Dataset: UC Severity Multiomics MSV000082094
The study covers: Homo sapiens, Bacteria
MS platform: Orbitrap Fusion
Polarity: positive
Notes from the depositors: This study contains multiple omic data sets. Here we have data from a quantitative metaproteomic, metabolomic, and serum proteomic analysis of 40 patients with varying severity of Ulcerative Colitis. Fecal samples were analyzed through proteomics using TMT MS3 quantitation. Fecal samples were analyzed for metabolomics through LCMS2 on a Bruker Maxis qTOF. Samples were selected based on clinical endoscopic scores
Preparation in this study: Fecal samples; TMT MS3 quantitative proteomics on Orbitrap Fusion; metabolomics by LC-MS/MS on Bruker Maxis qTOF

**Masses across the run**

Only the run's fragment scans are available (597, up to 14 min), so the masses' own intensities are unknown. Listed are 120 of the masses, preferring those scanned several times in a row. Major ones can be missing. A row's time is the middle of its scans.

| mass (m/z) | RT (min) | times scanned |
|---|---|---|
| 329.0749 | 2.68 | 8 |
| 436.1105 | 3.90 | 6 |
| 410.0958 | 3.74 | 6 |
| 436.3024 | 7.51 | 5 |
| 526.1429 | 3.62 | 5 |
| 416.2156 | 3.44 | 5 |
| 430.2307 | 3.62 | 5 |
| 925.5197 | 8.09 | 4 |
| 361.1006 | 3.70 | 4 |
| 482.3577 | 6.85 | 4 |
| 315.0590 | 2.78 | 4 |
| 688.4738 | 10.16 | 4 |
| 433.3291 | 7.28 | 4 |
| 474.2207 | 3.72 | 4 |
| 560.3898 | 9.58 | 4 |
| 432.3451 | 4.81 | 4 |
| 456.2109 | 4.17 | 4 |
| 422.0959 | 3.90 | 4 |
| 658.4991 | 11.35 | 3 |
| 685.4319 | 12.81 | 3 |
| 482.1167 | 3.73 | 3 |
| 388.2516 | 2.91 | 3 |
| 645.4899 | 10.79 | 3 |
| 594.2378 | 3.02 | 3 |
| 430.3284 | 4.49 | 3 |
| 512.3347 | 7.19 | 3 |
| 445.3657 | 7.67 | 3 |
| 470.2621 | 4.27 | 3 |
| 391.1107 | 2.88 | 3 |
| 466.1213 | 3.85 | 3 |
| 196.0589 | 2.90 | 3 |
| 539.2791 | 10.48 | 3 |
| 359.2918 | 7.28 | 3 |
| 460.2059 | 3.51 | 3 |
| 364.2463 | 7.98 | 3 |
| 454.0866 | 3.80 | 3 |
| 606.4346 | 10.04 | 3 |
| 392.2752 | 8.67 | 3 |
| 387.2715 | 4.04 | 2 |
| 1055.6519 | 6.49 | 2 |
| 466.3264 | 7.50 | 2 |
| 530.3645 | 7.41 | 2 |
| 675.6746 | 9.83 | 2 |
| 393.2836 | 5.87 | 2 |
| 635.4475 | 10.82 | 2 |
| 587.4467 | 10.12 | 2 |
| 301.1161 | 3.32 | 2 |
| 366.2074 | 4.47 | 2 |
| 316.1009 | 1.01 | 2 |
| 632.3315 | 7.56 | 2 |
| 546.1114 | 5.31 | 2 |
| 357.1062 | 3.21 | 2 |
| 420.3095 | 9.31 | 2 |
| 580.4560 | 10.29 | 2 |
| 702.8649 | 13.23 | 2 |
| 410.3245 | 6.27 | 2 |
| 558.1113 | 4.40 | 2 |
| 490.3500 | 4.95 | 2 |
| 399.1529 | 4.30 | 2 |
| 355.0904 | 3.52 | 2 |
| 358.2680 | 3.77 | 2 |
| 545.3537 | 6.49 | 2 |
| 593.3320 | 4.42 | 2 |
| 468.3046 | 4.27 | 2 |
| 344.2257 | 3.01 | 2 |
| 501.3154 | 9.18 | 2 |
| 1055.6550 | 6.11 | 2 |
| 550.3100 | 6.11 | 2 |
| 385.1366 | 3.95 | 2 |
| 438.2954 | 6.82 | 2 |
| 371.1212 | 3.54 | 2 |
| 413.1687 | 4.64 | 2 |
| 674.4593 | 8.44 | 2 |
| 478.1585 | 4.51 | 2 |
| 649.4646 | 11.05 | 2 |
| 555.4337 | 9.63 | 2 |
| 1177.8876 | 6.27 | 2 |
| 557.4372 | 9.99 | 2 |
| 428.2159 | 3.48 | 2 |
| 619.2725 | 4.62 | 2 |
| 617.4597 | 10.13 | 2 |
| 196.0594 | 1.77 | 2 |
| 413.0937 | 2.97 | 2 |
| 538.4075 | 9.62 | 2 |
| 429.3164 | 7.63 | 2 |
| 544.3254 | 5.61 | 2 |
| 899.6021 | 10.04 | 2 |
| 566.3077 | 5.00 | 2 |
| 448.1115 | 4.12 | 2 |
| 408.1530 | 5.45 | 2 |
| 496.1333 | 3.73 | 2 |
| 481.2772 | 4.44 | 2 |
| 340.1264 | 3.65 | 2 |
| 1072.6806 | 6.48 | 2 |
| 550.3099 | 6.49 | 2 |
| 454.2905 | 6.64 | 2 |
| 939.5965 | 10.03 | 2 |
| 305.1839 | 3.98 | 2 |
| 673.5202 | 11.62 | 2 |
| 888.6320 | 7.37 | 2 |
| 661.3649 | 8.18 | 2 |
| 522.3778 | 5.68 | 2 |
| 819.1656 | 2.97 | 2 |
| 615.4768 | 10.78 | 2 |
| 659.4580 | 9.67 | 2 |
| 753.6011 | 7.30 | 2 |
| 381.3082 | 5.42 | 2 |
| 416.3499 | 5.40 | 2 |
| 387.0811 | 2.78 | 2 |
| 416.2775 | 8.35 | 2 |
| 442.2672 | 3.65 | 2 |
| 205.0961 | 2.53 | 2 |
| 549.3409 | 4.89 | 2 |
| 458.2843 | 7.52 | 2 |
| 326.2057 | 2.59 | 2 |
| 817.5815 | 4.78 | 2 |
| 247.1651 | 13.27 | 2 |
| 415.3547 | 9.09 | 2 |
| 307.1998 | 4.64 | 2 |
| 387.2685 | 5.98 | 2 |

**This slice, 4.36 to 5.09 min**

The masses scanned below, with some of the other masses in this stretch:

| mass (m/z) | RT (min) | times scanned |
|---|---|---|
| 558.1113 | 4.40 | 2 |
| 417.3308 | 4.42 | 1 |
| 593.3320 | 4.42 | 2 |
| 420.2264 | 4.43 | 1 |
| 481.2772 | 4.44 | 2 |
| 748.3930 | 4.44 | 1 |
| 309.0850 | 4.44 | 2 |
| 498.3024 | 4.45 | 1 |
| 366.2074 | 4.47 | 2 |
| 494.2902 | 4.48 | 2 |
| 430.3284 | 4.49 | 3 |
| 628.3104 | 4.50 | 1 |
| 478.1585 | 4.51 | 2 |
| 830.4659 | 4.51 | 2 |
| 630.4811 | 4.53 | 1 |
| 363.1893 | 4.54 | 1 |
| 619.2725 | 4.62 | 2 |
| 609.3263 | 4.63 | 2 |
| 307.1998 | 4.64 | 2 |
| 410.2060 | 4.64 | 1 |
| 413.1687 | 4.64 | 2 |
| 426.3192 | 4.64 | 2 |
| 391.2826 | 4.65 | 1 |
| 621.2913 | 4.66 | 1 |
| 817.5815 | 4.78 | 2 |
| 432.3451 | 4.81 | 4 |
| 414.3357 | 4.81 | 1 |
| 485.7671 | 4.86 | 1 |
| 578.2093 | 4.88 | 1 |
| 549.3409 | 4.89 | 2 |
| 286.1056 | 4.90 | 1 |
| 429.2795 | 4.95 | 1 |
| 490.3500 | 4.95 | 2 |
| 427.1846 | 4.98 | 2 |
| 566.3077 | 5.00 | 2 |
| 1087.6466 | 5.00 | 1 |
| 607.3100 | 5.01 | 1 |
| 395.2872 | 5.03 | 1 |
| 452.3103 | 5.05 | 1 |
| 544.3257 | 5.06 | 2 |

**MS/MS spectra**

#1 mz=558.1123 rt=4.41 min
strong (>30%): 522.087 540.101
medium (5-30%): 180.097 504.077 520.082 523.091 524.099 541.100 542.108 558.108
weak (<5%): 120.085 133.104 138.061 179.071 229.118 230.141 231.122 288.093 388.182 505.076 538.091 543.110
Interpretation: Precursor loses H2O to 540.101. Formula candidates: C29H21FN3O6S+, score 0.09. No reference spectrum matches.

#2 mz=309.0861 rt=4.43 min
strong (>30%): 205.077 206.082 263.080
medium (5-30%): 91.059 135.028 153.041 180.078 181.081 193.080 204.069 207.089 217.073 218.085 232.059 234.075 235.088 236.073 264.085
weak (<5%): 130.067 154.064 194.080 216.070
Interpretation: C17H13N2O4+; most likely C17H12N2O4 as [M+H]+. No structure assigned.

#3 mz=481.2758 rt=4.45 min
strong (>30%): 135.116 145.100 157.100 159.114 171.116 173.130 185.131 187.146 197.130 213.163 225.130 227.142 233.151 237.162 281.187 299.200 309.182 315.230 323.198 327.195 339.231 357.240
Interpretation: Best ion formula, uncertain: C26H41O8+. Confidence 0.53.
Fragment ions: m/z 135.116 C10H15+; m/z 145.100 C11H13+; m/z 157.100 C12H13+; m/z 171.116 C13H15+; m/z 185.131 C14H17+; m/z 187.146 C14H19+; m/z 197.130 C15H17+; m/z 213.163 C16H21+; m/z 227.142 C16H19O+; m/z 233.151 C15H21O2+; m/z 237.162 C18H21+; m/z 299.200 C20H27O2+; m/z 315.230 C21H31O2+; m/z 339.231 C23H31O2+; m/z 357.240 C23H33O3+

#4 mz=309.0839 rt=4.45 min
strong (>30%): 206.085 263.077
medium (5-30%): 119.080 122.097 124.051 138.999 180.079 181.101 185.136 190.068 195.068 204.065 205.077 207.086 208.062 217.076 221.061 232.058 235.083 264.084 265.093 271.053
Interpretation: The ion is C17H13N2O4+. This scan alone may not settle the call.

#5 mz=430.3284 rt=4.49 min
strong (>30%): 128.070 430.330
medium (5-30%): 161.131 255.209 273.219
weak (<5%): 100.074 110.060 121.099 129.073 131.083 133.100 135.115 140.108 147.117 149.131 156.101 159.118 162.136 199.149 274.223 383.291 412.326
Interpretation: C27H44NO3+; most likely C27H43NO3 as [M+H]+. No structure assigned. Confidence 0.84. Class: Steroids and steroid derivatives.
Fragment ions: m/z 100.074 C5H10NO+; m/z 110.060 C6H8NO+; m/z 128.070 C6H10NO2+; m/z 133.100 C10H13+; m/z 147.117 C11H15+; m/z 149.131 C11H17+; m/z 156.101 C8H14NO2+; m/z 161.131 C12H17+; m/z 255.209 C19H27+; m/z 273.219 C19H29O+; m/z 383.291 C26H39O2+ (loss of CH5NO); m/z 430.330 precursor

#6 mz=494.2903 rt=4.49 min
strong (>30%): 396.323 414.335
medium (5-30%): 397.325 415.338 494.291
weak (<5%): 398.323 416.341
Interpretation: C27H44NO5S+; most likely C27H43NO5S as [M+H]+. No structure assigned. Confidence 0.81.
Fragment ions: m/z 396.323 C27H42NO+ (loss of H2O4S); m/z 414.335 C27H44NO2+ (loss of SO3); m/z 494.291 precursor

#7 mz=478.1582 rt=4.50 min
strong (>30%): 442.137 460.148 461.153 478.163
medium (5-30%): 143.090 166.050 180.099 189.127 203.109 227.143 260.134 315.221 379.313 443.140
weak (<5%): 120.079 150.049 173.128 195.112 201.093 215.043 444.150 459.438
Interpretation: Precursor loses H2O to 460.148, 2 H2O to 442.137. Formula candidates: C23H23F3N3O5+, score 0.12. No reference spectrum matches.

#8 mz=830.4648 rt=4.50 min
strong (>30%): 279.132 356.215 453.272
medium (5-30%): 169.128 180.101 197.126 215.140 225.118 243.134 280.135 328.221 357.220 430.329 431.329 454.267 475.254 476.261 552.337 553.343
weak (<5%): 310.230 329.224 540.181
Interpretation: Best ion formula, uncertain: C41H64N7O11+. Confidence 0.75.
Fragment ions: m/z 180.101 C10H14NO2+; m/z 225.118 C6H17N4O5+; m/z 310.230 C13H32N3O5+

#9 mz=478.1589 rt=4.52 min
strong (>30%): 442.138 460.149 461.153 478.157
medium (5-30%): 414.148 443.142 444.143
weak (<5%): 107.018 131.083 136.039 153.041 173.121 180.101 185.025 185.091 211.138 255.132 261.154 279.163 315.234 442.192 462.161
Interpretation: Precursor loses H2O to 460.149, 2 H2O to 442.138. Formula candidates: C23H23F3N3O5+, score 0.27. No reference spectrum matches.

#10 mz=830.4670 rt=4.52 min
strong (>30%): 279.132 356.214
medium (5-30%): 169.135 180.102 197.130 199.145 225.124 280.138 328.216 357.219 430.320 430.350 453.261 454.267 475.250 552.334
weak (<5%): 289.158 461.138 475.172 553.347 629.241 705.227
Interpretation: Best ion formula, uncertain: C41H64N7O11+. Confidence 0.75.
Fragment ions: m/z 180.102 C10H14NO2+; m/z 199.145 C10H19N2O2+; m/z 225.124 C11H17N2O3+; m/z 328.216 C11H30N5O6+; m/z 430.320 C29H40N3+; m/z 461.138 C19H21N6O8+; m/z 475.172 C23H27N2O9+; m/z 629.241 C30H37N4O11+

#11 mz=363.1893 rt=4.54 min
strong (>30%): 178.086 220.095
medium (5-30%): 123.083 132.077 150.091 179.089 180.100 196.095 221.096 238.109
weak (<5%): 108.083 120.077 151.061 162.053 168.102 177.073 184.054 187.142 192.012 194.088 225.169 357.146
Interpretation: The ion is C19H27N2O5+. Confidence 0.91.
Fragment ions: m/z 150.091 C9H12NO+; m/z 151.061 C5H11O5+; m/z 178.086 C10H12NO2+; m/z 187.142 C9H19N2O2+; m/z 196.095 C10H14NO3+; m/z 220.095 C12H14NO3+

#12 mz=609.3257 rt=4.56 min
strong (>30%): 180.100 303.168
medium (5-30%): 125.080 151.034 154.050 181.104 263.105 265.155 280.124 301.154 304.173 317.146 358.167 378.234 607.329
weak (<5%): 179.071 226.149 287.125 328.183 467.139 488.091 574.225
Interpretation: C33H45N4O7+; most likely C33H44N4O7 as [M+H]+. No structure assigned. Confidence 0.78. Class: Tetrapyrroles and derivatives. This scan alone may not settle the call.
Chance of each structure for C33H44N4O7 [M+H]+: CCC1=C(C)C(Cc2[nH]c(Cc3[nH]c(CC4NC(=O)C(C)=C4CCO)c(C)c3CCC(=O)O)c(CCC(=O)O)c2C)NC1=O, p=22%; CC=C1C(=O)NC(Cc2[nH]c(Cc3[nH]c(=CC4NC(=O)C(C)C4CC)c(=CO)c3CCC(=O)O)c(CCC(=O)O)c2C)C1C, p=3%; CCC1C(=O)NC(Cc2[nH]c(Cc3[nH]c(C=C4NC(=O)C(C)C4CC)c(C)c3CCC(=O)O)c(CCC(=O)O)c2C)C1=CO, p=3%; something else, p=72%
Fragment ions: m/z 151.034 C3H7N2O5+; m/z 154.050 C7H8NO3+; m/z 179.071 C10H11O3+; m/z 263.105 C18H15O2+; m/z 265.155 C14H21N2O3+; m/z 301.154 C17H21N2O3+; m/z 328.183 C15H26N3O5+

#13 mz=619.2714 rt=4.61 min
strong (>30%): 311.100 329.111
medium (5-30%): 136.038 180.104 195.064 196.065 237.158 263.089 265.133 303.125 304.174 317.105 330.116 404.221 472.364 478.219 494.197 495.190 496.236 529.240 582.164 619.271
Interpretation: C33H39N4O8+; most likely C33H38N4O8 as [M+H]+. No structure assigned. Confidence 0.88. Class: Tetrapyrroles and derivatives. This scan alone may not settle the call.
Fragment ions: m/z 136.038 C7H6NO2+; m/z 237.158 C13H21N2O2+; m/z 265.133 C17H17N2O+; m/z 304.174 C14H26NO6+; m/z 404.221 C26H30NO3+; m/z 494.197 C31H28NO5+; m/z 619.271 precursor

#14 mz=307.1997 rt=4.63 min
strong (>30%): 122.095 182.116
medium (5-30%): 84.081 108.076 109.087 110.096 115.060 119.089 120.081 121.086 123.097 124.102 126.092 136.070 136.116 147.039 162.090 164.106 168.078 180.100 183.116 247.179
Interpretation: Best ion formula, uncertain: C17H27N2O3+. Confidence 0.51.
Fragment ions: m/z 84.081 C5H10N+; m/z 110.096 C7H12N+; m/z 120.081 C8H10N+; m/z 121.086 C5H13O3+; m/z 122.095 C8H12N+; m/z 162.090 C10H12NO+; m/z 164.106 C10H14NO+; m/z 180.100 C10H14NO2+; m/z 182.116 C10H16NO2+; m/z 247.179 C15H23N2O+ (loss of C2H4O2)

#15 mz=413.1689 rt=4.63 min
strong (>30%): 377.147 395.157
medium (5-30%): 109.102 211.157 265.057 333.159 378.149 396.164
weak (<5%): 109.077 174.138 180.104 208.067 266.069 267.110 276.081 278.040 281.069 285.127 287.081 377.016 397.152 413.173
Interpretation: C22H25N2O6+; most likely C22H24N2O6 as [M+H]+. No structure assigned. Confidence 0.94.
Fragment ions: m/z 333.159 C21H21N2O2+ (loss of CH4O4); m/z 377.147 C22H21N2O4+ (loss of 2 H2O); m/z 395.157 C22H23N2O5+ (loss of H2O); m/z 413.173 precursor

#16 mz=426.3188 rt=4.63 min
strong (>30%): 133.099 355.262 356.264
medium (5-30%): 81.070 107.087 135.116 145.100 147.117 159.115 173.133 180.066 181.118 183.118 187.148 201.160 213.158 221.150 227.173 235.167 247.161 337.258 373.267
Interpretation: The ion is C24H44NO5+. Confidence 0.99.
Fragment ions: m/z 81.070 C6H9+; m/z 135.116 C10H15+; m/z 145.100 C11H13+; m/z 147.117 C11H15+; m/z 159.115 C12H15+; m/z 173.133 C13H17+; m/z 180.066 C9H10NO3+; m/z 183.118 C14H15+; m/z 187.148 C14H19+; m/z 235.167 C15H23O2+; m/z 355.262 C24H35O2+

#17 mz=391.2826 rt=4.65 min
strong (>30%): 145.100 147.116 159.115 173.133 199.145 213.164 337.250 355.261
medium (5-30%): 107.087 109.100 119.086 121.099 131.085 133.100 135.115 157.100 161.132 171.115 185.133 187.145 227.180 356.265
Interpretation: The ion is C24H39O4+. Confidence 1.00. Class: Steroids and steroid derivatives.
Fragment ions: m/z 109.100 C8H13+; m/z 119.086 C9H11+; m/z 131.085 C10H11+; m/z 133.100 C10H13+; m/z 135.115 C10H15+; m/z 145.100 C11H13+; m/z 147.116 C11H15+; m/z 157.100 C12H13+; m/z 159.115 C12H15+; m/z 161.132 C12H17+; m/z 171.115 C13H15+; m/z 173.133 C13H17+; m/z 185.133 C14H17+; m/z 213.164 C16H21+; m/z 227.180 C17H23+; m/z 337.250 C24H33O+ (loss of 3 H2O); m/z 355.261 C24H35O2+ (loss of 2 H2O)

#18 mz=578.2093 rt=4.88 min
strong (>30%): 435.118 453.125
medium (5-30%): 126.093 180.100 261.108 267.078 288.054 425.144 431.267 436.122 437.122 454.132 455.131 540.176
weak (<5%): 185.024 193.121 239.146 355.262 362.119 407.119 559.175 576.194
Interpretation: Formula candidates: C30H32N3O9+, score 0.25. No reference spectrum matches.

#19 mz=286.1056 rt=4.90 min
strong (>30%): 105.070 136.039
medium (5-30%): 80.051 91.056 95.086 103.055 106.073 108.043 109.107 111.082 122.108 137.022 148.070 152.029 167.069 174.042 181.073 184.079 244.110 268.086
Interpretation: C16H16NO4+; most likely C16H15NO4 as [M+H]+. No structure assigned. Confidence 0.95. Class: Benzene and substituted derivatives.
Chance of each structure for C16H15NO4 [M+H]+: 2-hydroxy-5-(3-phenylpropanoylamino)benzoic acid, O=C(CCc1ccccc1)Nc1ccc(O)c(C(=O)O)c1, p=42%; something else, p=58%
Fragment ions: m/z 95.086 C7H11+; m/z 103.055 C8H7+; m/z 105.070 C8H9+; m/z 108.043 C6H6NO+; m/z 136.039 C7H6NO2+; m/z 137.022 C7H5O3+; m/z 167.069 C9H11O3+

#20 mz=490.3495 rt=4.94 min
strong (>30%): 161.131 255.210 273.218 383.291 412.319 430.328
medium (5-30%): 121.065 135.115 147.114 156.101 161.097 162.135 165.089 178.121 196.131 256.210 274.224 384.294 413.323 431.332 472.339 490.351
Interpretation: C29H48NO5+; most likely C29H47NO5 as [M+H]+. No structure assigned. Confidence 0.94. Class: Steroids and steroid derivatives.
Chance of each structure for C29H47NO5 [M+H]+: CC(=O)OC1CC(CO)CNC12OC1CC3C4CCC5CC(O)CCC5(C)C4CCC3(C)C1C2C (in silico), p=15%; CC(=O)OC1CCC2(C)C(CCC3C2CCC2(C)C3CC3OC4(NCC(CO)CC4O)C(C)C32)C1 (in silico), p=3%; something else, p=82%
Fragment ions: m/z 121.065 C8H9O+; m/z 135.115 C10H15+; m/z 156.101 C8H14NO2+; m/z 161.131 C12H17+; m/z 178.121 C11H16NO+; m/z 196.131 C11H18NO2+; m/z 255.210 C19H27+; m/z 273.218 C19H29O+; m/z 383.291 C26H39O2+; m/z 412.319 C27H42NO2+ (loss of C2H6O3); m/z 430.328 C27H44NO3+ (loss of C2H4O2); m/z 472.339 C29H46NO4+ (loss of H2O); m/z 490.351 precursor

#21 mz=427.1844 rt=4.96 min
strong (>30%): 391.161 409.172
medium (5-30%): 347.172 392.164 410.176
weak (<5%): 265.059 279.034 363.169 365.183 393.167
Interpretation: C23H27N2O6+; most likely C23H26N2O6 as [M+H]+. No structure assigned. Confidence 0.95.
Fragment ions: m/z 265.059 C15H9N2O3+; m/z 347.172 C22H23N2O2+ (loss of CH4O4); m/z 363.169 C22H23N2O3+ (loss of CH2O2 + H2O); m/z 365.183 C22H25N2O3+ (loss of CH2O3); m/z 391.161 C23H23N2O4+ (loss of 2 H2O); m/z 409.172 C23H25N2O5+ (loss of H2O)

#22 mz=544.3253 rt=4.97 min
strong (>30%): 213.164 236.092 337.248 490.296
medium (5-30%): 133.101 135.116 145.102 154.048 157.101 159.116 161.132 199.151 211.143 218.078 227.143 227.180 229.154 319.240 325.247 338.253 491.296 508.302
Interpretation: The ion is C31H46NO7+. Confidence 0.99. Class: Steroids and steroid derivatives.
Fragment ions: m/z 133.101 C10H13+; m/z 135.116 C10H15+; m/z 145.102 C11H13+; m/z 157.101 C12H13+; m/z 159.116 C12H15+; m/z 161.132 C12H17+; m/z 213.164 C16H21+; m/z 227.143 C16H19O+; m/z 227.180 C17H23+; m/z 236.092 C12H14NO4+; m/z 319.240 C24H31+; m/z 490.296 C31H40NO4+ (loss of 3 H2O); m/z 491.296 C28H43O7+ (loss of C3H3N); m/z 508.302 C31H42NO5+ (loss of 2 H2O)

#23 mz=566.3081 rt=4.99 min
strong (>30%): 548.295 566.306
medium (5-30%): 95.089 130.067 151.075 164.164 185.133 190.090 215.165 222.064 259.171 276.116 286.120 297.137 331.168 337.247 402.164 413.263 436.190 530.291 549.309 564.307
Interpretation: C31H45NNaO7+; most likely C31H45NO7 as [M+Na]+. No structure assigned. Confidence 0.91. Class: Steroids and steroid derivatives. Another ion of the same compound would help confirm this.
Fragment ions: m/z 151.075 C9H11O2+; m/z 185.133 C14H17+; m/z 331.168 C21H24NaO2+; m/z 337.247 C22H34NaO+; m/z 413.263 C24H38NaO4+; m/z 548.295 C31H43NNaO6+ (loss of H2O); m/z 566.306 precursor

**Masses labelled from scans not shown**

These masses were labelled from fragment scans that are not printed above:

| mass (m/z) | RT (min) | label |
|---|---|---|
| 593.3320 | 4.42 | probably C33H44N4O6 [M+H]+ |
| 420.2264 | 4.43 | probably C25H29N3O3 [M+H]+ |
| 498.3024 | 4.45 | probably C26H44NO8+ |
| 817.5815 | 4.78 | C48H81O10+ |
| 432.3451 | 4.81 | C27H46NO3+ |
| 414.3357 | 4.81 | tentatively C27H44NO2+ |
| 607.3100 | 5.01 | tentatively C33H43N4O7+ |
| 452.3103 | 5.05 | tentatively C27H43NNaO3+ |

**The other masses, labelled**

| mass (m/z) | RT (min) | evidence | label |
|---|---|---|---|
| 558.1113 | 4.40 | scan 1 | unknown |
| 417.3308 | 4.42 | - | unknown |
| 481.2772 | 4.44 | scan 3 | tentatively C26H41O8+ |
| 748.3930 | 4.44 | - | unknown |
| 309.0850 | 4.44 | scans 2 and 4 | probably C17H12N2O4 [M+H]+ |
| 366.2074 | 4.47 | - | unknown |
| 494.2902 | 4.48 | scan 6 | probably C27H43NO5S [M+H]+ |
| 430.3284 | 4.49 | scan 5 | probably C27H43NO3 [M+H]+ |
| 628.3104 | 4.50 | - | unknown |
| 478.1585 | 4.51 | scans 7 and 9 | unknown |
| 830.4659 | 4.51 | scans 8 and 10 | tentatively C41H64N7O11+ |
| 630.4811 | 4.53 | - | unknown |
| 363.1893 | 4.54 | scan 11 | C19H27N2O5+ |
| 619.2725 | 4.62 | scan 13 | probably C33H38N4O8 [M+H]+ |
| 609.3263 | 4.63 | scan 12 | probably C33H44N4O7 [M+H]+ |
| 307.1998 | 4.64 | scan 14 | tentatively C17H27N2O3+ |
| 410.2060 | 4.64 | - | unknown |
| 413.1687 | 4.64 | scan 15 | probably C22H24N2O6 [M+H]+ |
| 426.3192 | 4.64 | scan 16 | C24H44NO5+ |
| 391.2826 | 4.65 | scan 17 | C24H39O4+ |
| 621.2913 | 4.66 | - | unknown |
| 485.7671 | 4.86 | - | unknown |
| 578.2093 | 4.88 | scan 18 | unknown |
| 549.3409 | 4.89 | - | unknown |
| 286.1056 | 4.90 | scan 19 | probably C16H15NO4 [M+H]+ |
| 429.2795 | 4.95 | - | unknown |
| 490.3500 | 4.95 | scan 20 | probably C29H47NO5 [M+H]+ |
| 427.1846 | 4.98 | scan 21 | probably C23H26N2O6 [M+H]+ |
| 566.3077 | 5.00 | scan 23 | probably C31H45NO7 [M+Na]+ |
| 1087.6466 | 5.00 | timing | probably [2M+H]+ of the molecule that gives 566.3077 (C31H45NO7) |
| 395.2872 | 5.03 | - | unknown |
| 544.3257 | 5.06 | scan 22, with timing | probably [M+H]+ of the molecule that gives 566.3077 (C31H45NO7) |

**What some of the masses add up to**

- At 5.00 min, 3 masses probably come from one molecule, C31H45NO7: 566.3077 [M+Na]+, 544.3257 [M+H]+ and 1087.6466 [2M+H]+.